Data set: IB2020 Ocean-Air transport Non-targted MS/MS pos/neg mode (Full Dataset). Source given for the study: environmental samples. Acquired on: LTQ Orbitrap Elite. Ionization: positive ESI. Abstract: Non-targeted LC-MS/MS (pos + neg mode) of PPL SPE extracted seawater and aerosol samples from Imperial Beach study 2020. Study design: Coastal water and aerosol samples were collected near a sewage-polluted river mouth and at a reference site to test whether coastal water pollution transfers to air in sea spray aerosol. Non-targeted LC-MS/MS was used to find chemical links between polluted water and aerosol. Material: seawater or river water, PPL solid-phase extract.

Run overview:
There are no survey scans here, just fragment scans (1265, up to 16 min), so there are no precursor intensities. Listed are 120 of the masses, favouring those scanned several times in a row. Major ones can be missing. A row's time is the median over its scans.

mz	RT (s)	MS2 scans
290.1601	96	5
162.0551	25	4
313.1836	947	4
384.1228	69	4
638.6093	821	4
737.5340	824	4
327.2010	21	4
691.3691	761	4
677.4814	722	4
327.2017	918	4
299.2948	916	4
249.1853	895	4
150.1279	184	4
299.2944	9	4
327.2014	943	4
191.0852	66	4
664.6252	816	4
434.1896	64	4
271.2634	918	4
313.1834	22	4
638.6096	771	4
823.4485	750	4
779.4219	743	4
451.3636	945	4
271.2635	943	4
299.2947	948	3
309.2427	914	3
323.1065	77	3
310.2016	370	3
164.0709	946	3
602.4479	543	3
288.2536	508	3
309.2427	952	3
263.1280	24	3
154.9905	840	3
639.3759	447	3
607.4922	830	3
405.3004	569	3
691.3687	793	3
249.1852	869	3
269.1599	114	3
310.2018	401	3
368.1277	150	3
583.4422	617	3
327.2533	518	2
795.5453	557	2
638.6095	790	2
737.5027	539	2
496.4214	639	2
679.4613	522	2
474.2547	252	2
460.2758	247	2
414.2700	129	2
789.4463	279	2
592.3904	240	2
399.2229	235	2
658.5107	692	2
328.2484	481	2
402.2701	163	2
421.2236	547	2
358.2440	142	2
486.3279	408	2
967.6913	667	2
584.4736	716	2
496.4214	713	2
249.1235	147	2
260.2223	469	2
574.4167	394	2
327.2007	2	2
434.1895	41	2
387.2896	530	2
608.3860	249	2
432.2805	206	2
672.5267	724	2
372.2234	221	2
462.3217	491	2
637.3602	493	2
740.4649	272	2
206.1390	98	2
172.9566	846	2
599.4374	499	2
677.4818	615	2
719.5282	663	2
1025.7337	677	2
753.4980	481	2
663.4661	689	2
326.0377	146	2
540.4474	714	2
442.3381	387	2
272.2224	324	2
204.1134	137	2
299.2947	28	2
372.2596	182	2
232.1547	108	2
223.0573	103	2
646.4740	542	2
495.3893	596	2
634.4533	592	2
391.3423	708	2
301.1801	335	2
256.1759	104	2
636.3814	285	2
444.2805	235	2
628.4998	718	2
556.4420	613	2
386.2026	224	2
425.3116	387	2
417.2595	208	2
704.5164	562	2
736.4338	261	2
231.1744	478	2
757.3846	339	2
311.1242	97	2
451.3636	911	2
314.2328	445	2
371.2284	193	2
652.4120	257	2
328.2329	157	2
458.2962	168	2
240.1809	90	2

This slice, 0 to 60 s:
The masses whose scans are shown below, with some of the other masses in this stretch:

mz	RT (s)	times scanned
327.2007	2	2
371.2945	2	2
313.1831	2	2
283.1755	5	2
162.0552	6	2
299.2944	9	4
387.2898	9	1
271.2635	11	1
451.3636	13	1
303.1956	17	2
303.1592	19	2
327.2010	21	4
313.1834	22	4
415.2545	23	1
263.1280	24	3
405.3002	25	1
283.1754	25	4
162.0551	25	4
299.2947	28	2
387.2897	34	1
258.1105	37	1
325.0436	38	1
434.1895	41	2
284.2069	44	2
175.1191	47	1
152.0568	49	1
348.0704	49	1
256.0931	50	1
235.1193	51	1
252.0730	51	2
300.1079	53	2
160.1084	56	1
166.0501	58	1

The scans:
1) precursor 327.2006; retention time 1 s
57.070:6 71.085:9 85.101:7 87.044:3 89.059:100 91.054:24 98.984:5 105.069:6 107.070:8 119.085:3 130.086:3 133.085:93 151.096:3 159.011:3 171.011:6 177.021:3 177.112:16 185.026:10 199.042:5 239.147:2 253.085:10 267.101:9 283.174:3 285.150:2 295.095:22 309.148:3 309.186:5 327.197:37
[M+H]+ of C14H30O8; probably heptaethylene glycol, OCCOCCOCCOCCOCCOCCOCCO or a near isomer.
Structure candidates for C14H30O8 [M+H]+, most likely first:
- heptaethylene glycol, OCCOCCOCCOCCOCCOCCOCCO 0.44
- something else 0.56
Peak formulas, by exact mass:
- 327.197: precursor
- 177.112: C8H17O4+
- 133.085: C6H13O3+
- 107.070: C4H11O3+
- 105.069: C8H9+
- 91.054: C7H7+
- 89.059: C4H9O2+
- 85.101: C6H13+
- 71.085: C5H11+
- 57.070: C4H9+

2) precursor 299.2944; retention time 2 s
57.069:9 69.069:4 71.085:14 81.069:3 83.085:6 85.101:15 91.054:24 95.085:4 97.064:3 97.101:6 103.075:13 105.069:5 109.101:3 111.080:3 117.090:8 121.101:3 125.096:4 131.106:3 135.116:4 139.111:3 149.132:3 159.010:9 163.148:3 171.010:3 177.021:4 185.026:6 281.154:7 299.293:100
C19H39O2+; most likely C19H38O2 as [M+H]+. No structure assigned.
Structure candidates for C19H38O2 [M+H]+, most likely first:
- Methyl stearate, CCCCCCCCCCCCCCCCCC(=O)OC 0.20
- something else 0.80
Peak formulas, by exact mass:
- 299.293: precursor
- 163.148: C12H19+
- 149.132: C11H17+
- 139.111: C9H15O+
- 135.116: C10H15+
- 131.106: C7H15O2+
- 125.096: C8H13O+
- 121.101: C9H13+
- 117.090: C6H13O2+
- 111.080: C7H11O+
- 109.101: C8H13+
- 103.075: C5H11O2+
- 97.101: C7H13+
- 97.064: C6H9O+
- 95.085: C7H11+
- 85.101: C6H13+
- 83.085: C6H11+
- 81.069: C6H9+
- 71.085: C5H11+
- 69.069: C5H9+
- 57.069: C4H9+

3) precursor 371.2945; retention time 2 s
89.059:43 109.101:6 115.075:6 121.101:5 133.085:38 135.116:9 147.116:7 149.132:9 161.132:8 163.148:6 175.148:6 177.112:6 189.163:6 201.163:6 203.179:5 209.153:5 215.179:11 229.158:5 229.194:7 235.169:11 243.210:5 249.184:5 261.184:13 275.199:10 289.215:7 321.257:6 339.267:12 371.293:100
[M+H-2H2O]+ of C25H42O4; probably Methyl Deoxycholate, COC(=O)CCC(C)C1CCC2C3CCC4CC(O)CCC4(C)C3CC(O)C12C or a near isomer.
Structure candidates for C25H42O4 [M+H-2H2O]+, most likely first:
- Methyl Deoxycholate, COC(=O)CCC(C)C1CCC2C3CCC4CC(O)CCC4(C)C3CC(O)C12C 0.12
- COC(=O)CCC(C)C1CCC2C3C(O)CC4CC(O)CCC4(C)C3CCC12C 0.04
- something else 0.84
Peak formulas, by exact mass:
- 371.293: precursor
- 339.267: C24H35O+
- 321.257: C24H33+
- 289.215: C19H29O2+
- 275.199: C18H27O2+
- 261.184: C17H25O2+
- 249.184: C16H25O2+
- 243.210: C18H27+
- 235.169: C15H23O2+
- 229.194: C17H25+
- 229.158: C16H21O+
- 215.179: C16H23+
- 209.153: C13H21O2+
- 203.179: C15H23+
- 201.163: C15H21+
- 189.163: C14H21+
- 175.148: C13H19+
- 163.148: C12H19+
- 161.132: C12H17+
- 149.132: C11H17+
- 147.116: C11H15+
- 135.116: C10H15+
- 121.101: C9H13+
- 115.075: C6H11O2+
- 109.101: C8H13+

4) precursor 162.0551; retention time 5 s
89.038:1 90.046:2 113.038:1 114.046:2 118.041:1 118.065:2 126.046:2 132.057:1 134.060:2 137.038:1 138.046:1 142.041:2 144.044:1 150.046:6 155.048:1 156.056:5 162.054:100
The ion is C9H8NO2+.

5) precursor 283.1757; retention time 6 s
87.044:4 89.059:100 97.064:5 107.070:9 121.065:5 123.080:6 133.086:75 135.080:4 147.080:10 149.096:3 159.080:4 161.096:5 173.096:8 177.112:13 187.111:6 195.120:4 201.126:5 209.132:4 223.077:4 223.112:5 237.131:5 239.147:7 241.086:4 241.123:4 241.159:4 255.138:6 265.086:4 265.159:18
C12H26O7, [M+H]+: Hexaethylene glycol or an isomer (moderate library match). OCCOCCOCCOCCOCCOCCO. Class: Organic oxygen compounds > Organooxygen compounds.
Peak formulas, by exact mass:
- 177.112: C8H17O4+
- 133.086: C6H13O3+
- 89.059: C4H9O2+
- 87.044: C4H7O2+

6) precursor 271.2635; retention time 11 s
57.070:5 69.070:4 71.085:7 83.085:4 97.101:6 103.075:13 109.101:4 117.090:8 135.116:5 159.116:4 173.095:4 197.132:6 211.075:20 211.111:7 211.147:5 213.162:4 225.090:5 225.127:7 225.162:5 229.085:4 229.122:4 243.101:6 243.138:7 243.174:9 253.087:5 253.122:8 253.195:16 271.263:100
The ion is C17H35O2+. A better scan would help confirm this.

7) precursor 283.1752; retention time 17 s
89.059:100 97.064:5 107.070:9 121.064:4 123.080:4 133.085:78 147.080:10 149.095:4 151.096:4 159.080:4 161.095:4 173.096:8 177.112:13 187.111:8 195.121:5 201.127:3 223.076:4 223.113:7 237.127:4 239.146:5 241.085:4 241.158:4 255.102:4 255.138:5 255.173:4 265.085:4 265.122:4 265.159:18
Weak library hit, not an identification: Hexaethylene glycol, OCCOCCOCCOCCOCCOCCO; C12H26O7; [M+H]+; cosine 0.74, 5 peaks. Candidate ion formulas, none certain: C12H27O7+ 0.66. If right, neutral C12H26O7, [M+H]+. Assuming C12H27O7+: assigned product ions: 195.121 C8H19O5+, 177.112 C8H17O4+, 149.095 C10H13O+, 147.080 C10H11O+, 133.085 C6H13O3+, 107.070 C4H11O3+, 97.064 C6H9O+, 89.059 C4H9O2+.

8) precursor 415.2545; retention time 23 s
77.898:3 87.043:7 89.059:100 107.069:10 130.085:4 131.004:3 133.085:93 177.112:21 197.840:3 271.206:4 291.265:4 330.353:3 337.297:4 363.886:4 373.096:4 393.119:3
Tentatively Nonaethylene glycol, OCCOCCOCCOCCOCCOCCOCCOCCOCCO (C18H38O10, [M+H]+).
Structure candidates for C18H38O10 [M+H]+, most likely first:
- Nonaethylene glycol, OCCOCCOCCOCCOCCOCCOCCOCCOCCO 0.59
- something else 0.41
Peak formulas, by exact mass:
- 177.112: C8H17O4+
- 133.085: C6H13O3+
- 107.069: C4H11O3+
- 89.059: C4H9O2+
- 87.043: C4H7O2+

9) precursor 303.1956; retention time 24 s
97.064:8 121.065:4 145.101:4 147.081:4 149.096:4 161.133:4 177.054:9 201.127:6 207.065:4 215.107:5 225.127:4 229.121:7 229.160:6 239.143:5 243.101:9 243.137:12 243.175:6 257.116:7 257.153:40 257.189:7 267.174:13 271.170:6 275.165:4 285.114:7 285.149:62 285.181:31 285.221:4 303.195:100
The ion is C19H27O3+.

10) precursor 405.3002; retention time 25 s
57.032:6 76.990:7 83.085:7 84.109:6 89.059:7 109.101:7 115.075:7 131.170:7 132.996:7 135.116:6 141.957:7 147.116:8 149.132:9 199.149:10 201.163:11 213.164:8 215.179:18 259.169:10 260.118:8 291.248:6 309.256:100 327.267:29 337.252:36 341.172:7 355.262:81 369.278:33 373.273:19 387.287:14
[M+H]+ of C25H40O4; probably methyl (3alpha)-3-hydroxy-12-oxocholan-24-oate, COC(=O)CCC(C)C1CCC2C3CCC4CC(O)CCC4(C)C3CC(=O)C12C or a near isomer. Likely class: Steroids and steroid derivatives. A better scan would help confirm this.
Structure candidates for C25H40O4 [M+H]+, most likely first:
- methyl (3alpha)-3-hydroxy-12-oxocholan-24-oate, COC(=O)CCC(C)C1CCC2C3CCC4CC(O)CCC4(C)C3CC(=O)C12C 0.21
- COC(=O)CCC(C)C1CCC2C3CCC4CCCCC4(C)C3C(O)C(=O)C12C 0.08
- COC1CCC2(C)C(CCC3C2CC(=O)C2(C)C(C(C)CCC(=O)O)CCC32)C1 0.06
- something else 0.65
Peak formulas, by exact mass:
- 387.287: C25H39O3+
- 373.273: C24H37O3+
- 369.278: C25H37O2+
- 355.262: C24H35O2+
- 337.252: C24H33O+
- 327.267: C23H35O+
- 309.256: C23H33+
- 259.169: C17H23O2+
- 215.179: C16H23+
- 201.163: C15H21+
- 149.132: C11H17+
- 147.116: C11H15+
- 135.116: C10H15+
- 115.075: C6H11O2+
- 109.101: C8H13+
- 83.085: C6H11+

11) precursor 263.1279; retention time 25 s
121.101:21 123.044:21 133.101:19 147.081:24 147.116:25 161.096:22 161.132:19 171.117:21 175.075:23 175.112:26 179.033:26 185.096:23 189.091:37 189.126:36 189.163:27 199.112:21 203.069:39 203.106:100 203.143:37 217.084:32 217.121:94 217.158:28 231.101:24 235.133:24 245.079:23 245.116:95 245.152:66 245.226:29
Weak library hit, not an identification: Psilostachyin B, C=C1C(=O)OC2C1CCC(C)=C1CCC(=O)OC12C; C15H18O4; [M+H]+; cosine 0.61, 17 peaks. Candidate ion formulas, none certain: C15H19O4+ 0.92. Assuming C15H19O4+: fragment formulas: 245.116 C15H17O3+, 231.101 C14H15O3+, 217.121 C14H17O2+, 203.106 C13H15O2+, 203.069 C12H11O3+, 199.112 C14H15O+, 189.126 C13H17O+, 189.091 C12H13O2+, 185.096 C13H13O+, 179.033 C9H7O4+, 175.112 C12H15O+, 175.075 C11H11O2+, 161.132 C12H17+, 147.116 C11H15+, 147.081 C10H11O+, 133.101 C10H13+, 123.044 C7H7O2+, 121.101 C9H13+. Mass differences fit H2O to 245.116, CH2O2 to 217.121, C2H4O2 to 203.106, C2H2O3 to 189.126.

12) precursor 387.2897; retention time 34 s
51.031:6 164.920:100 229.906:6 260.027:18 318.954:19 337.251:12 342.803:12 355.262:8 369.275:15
Best ion formula, uncertain: C25H39O3+. Much of the strong signal is not assigned to this ion.

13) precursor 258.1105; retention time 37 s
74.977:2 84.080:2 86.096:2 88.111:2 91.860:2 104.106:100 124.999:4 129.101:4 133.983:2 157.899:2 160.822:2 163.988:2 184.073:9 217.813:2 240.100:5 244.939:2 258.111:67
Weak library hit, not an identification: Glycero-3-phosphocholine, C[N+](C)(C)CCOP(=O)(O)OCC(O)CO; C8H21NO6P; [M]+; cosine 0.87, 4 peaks. Candidate ion formulas, none certain: C8H21NO6P+ 0.81. Assuming C8H21NO6P+: fragments: 184.073 C5H15NO4P+, 124.999 C2H6O4P+, 104.106 C5H14NO+.

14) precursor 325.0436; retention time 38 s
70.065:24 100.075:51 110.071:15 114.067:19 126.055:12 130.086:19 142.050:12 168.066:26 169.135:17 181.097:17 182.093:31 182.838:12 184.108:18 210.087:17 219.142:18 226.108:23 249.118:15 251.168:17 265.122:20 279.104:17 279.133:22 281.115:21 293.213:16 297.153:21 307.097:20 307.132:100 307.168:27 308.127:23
Fragments with one fitting formula: 142.050 C6H8NO3+, 130.086 C6H12NO2+, 126.055 C6H8NO2+, 110.071 C5H8N3+, 100.075 C5H10NO+, 70.065 C4H8N+. Possible markers: 110.071 (histidine immonium), 70.065 (proline immonium).

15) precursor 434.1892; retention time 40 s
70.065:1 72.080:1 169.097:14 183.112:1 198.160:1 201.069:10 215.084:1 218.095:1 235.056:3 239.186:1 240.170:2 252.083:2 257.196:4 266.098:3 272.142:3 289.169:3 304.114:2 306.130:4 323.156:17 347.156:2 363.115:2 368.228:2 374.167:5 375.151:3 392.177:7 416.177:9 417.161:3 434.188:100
C17H32N5O4S2+; most likely C17H31N5O4S2 as [M+H]+. No structure assigned. A better scan would help confirm this.
Peak formulas, by exact mass:
- 434.188: precursor
- 417.161: C17H29N4O4S2+
- 416.177: C17H30N5O3S2+
- 392.177: C15H30N5O3S2+
- 375.151: C15H27N4O3S2+
- 374.167: C15H28N5O2S2+
- 368.228: C17H30N5O4+
- 363.115: C13H23N4O4S2+
- 347.156: C14H27N4O2S2+
- 323.156: C12H27N4O2S2+
- 306.130: C12H24N3O2S2+
- 304.114: C12H22N3O2S2+
- 289.169: C12H25N4O2S+
- 272.142: C12H22N3O2S+
- 266.098: C9H20N3O2S2+
- 257.196: C12H25N4O2+
- 240.170: C12H22N3O2+
- 239.186: C12H23N4O+
- 198.160: C10H20N3O+
- 183.112: C9H15N2O2+
- 169.097: C8H13N2O2+
- 72.080: C4H10N+
- 70.065: C4H8N+

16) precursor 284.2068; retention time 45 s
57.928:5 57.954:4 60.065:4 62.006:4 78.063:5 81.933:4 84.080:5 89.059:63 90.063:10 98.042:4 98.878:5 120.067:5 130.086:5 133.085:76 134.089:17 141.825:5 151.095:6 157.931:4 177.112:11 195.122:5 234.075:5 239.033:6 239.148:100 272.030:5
C12H30NO6+; most likely C12H26O6 as [M+NH4]+. No structure assigned. Likely class: Organooxygen compounds.
Structure candidates for C12H26O6 [M+NH4]+, most likely first:
- 3,6,9,12,15-Pentaoxaheptadecan-1-ol, CCOCCOCCOCCOCCOCCO 0.51
- something else 0.49
Peak formulas, by exact mass:
- 239.148: C10H23O6+
- 195.122: C8H19O5+
- 151.095: C6H15O4+
- 133.085: C6H13O3+
- 89.059: C4H9O2+

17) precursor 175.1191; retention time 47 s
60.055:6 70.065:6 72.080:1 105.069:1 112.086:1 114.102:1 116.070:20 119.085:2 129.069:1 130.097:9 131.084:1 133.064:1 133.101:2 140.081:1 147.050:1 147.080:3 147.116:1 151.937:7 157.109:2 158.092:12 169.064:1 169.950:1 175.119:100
Likely Arginine, NC(N)=NCCCC(N)C(=O)O (C6H14N4O2, [M+H]+).
Structure candidates for C6H14N4O2 [M+H]+, most likely first:
- Arginine, NC(N)=NCCCC(N)C(=O)O 0.84
- something else 0.16
Peak formulas, by exact mass:
- 175.119: precursor
- 158.092: C6H12N3O2+
- 130.097: C5H12N3O+
- 116.070: C5H10NO2+
- 112.086: C5H10N3+
- 70.065: C4H8N+

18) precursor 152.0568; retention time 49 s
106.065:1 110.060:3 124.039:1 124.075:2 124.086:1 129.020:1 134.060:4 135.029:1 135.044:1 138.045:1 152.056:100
Best ion formula, uncertain: C5H6N5O+. This spectrum alone may not be enough to confirm it.

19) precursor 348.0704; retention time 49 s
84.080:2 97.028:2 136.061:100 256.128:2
Likely adenosine 5'-monophosphate, Nc1ncnc2c1ncn2C1OC(COP(=O)(O)O)C(O)C1O (C10H14N5O7P, [M+H]+). Likely class: Purine nucleotides.
Structure candidates for C10H14N5O7P [M+H]+, most likely first:
- adenosine 5'-monophosphate, Nc1ncnc2c1ncn2C1OC(COP(=O)(O)O)C(O)C1O 0.81
- something else 0.19
Peak formulas, by exact mass:
- 136.061: C5H6N5+ protonated adenine

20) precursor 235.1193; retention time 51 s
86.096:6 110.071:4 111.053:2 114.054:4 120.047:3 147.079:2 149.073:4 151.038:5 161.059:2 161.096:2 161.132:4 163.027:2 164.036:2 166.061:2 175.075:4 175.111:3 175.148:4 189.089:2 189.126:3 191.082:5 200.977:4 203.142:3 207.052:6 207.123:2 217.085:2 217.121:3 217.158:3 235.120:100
Mass differences fit CO to 207.123. Fragments with one fitting formula: 161.132 C12H17+, 114.054 C5H8NO2+, 110.071 C5H8N3+, 86.096 C5H12N+. Possible markers: 110.071 (histidine immonium), 86.096 (leucine or isoleucine immonium).

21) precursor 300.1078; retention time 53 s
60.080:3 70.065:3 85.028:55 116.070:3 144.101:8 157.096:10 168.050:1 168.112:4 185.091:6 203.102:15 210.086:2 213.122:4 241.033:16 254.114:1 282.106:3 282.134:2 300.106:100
C13H18NO7+; most likely C13H17NO7 as [M+H]+. No structure assigned.
Structure candidates for C13H17NO7 [M+H]+, most likely first:
- C[N+](C)(C)CC(CC(=O)[O-])OC(=O)c1ccc(C(=O)O)o1 (in silico) 0.12
- C[N+](C)(C)CC(CC(=O)[O-])OC(=O)c1cocc1C(=O)O (in silico) 0.06
- something else 0.82
Peak formulas, by exact mass:
- 300.106: precursor
- 241.033: C10H9O7+
- 144.101: C7H14NO2+
- 116.070: C5H10NO2+
- 85.028: C4H5O2+
- 70.065: C4H8N+
- 60.080: C3H10N+

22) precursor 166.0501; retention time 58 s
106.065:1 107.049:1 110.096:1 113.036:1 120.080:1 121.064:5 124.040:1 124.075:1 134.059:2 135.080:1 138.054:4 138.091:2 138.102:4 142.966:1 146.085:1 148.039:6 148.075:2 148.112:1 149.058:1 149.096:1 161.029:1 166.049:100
Best ion formula, uncertain: C8H8NO3+.

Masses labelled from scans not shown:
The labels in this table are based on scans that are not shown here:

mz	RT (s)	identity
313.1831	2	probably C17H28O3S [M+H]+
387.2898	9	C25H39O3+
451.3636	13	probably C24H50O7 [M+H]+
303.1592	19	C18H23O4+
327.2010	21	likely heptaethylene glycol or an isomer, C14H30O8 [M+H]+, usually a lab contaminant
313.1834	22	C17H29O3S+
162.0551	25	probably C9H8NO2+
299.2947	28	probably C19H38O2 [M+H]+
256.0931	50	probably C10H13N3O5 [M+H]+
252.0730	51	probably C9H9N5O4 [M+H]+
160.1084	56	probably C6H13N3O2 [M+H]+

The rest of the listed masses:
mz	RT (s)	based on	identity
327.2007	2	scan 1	likely heptaethylene glycol or an isomer, C14H30O8 [M+H]+, usually a lab contaminant
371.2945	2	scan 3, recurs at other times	likely Methyl Deoxycholate or an isomer, C25H42O4 [M+H-2H2O]+ (perhaps background, or a peak's tail)
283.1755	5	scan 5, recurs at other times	tentatively Hexaethylene glycol or an isomer, C12H26O7 [M+H]+, usually a lab contaminant (perhaps background, or a peak's tail)
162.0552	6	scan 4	probably C9H8NO2+
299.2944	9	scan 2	probably C19H38O2 [M+H]+
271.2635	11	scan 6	probably C17H35O2+
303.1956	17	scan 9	probably C19H27O3+
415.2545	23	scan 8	tentatively Nonaethylene glycol, C18H38O10 [M+H]+, usually a lab contaminant
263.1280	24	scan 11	not assigned
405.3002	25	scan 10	likely methyl (3alpha)-3-hydroxy-12-oxocholan-24-oate or an isomer, C25H40O4 [M+H]+
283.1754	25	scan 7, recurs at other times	not assigned (perhaps background, or a peak's tail)
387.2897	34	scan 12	tentatively C25H39O3+ (the spectrum may be mixed)
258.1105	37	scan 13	not assigned
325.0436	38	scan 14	not assigned
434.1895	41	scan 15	probably C17H31N5O4S2 [M+H]+
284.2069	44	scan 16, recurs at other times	probably C12H26O6 [M+NH4]+ (perhaps background, or a peak's tail)
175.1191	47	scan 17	likely Arginine, C6H14N4O2 [M+H]+
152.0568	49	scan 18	tentatively C5H6N5O+
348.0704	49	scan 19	likely adenosine 5'-monophosphate, C10H14N5O7P [M+H]+
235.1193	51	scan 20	not assigned
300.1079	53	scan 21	probably C13H17NO7 [M+H]+
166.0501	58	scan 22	tentatively C8H8NO3+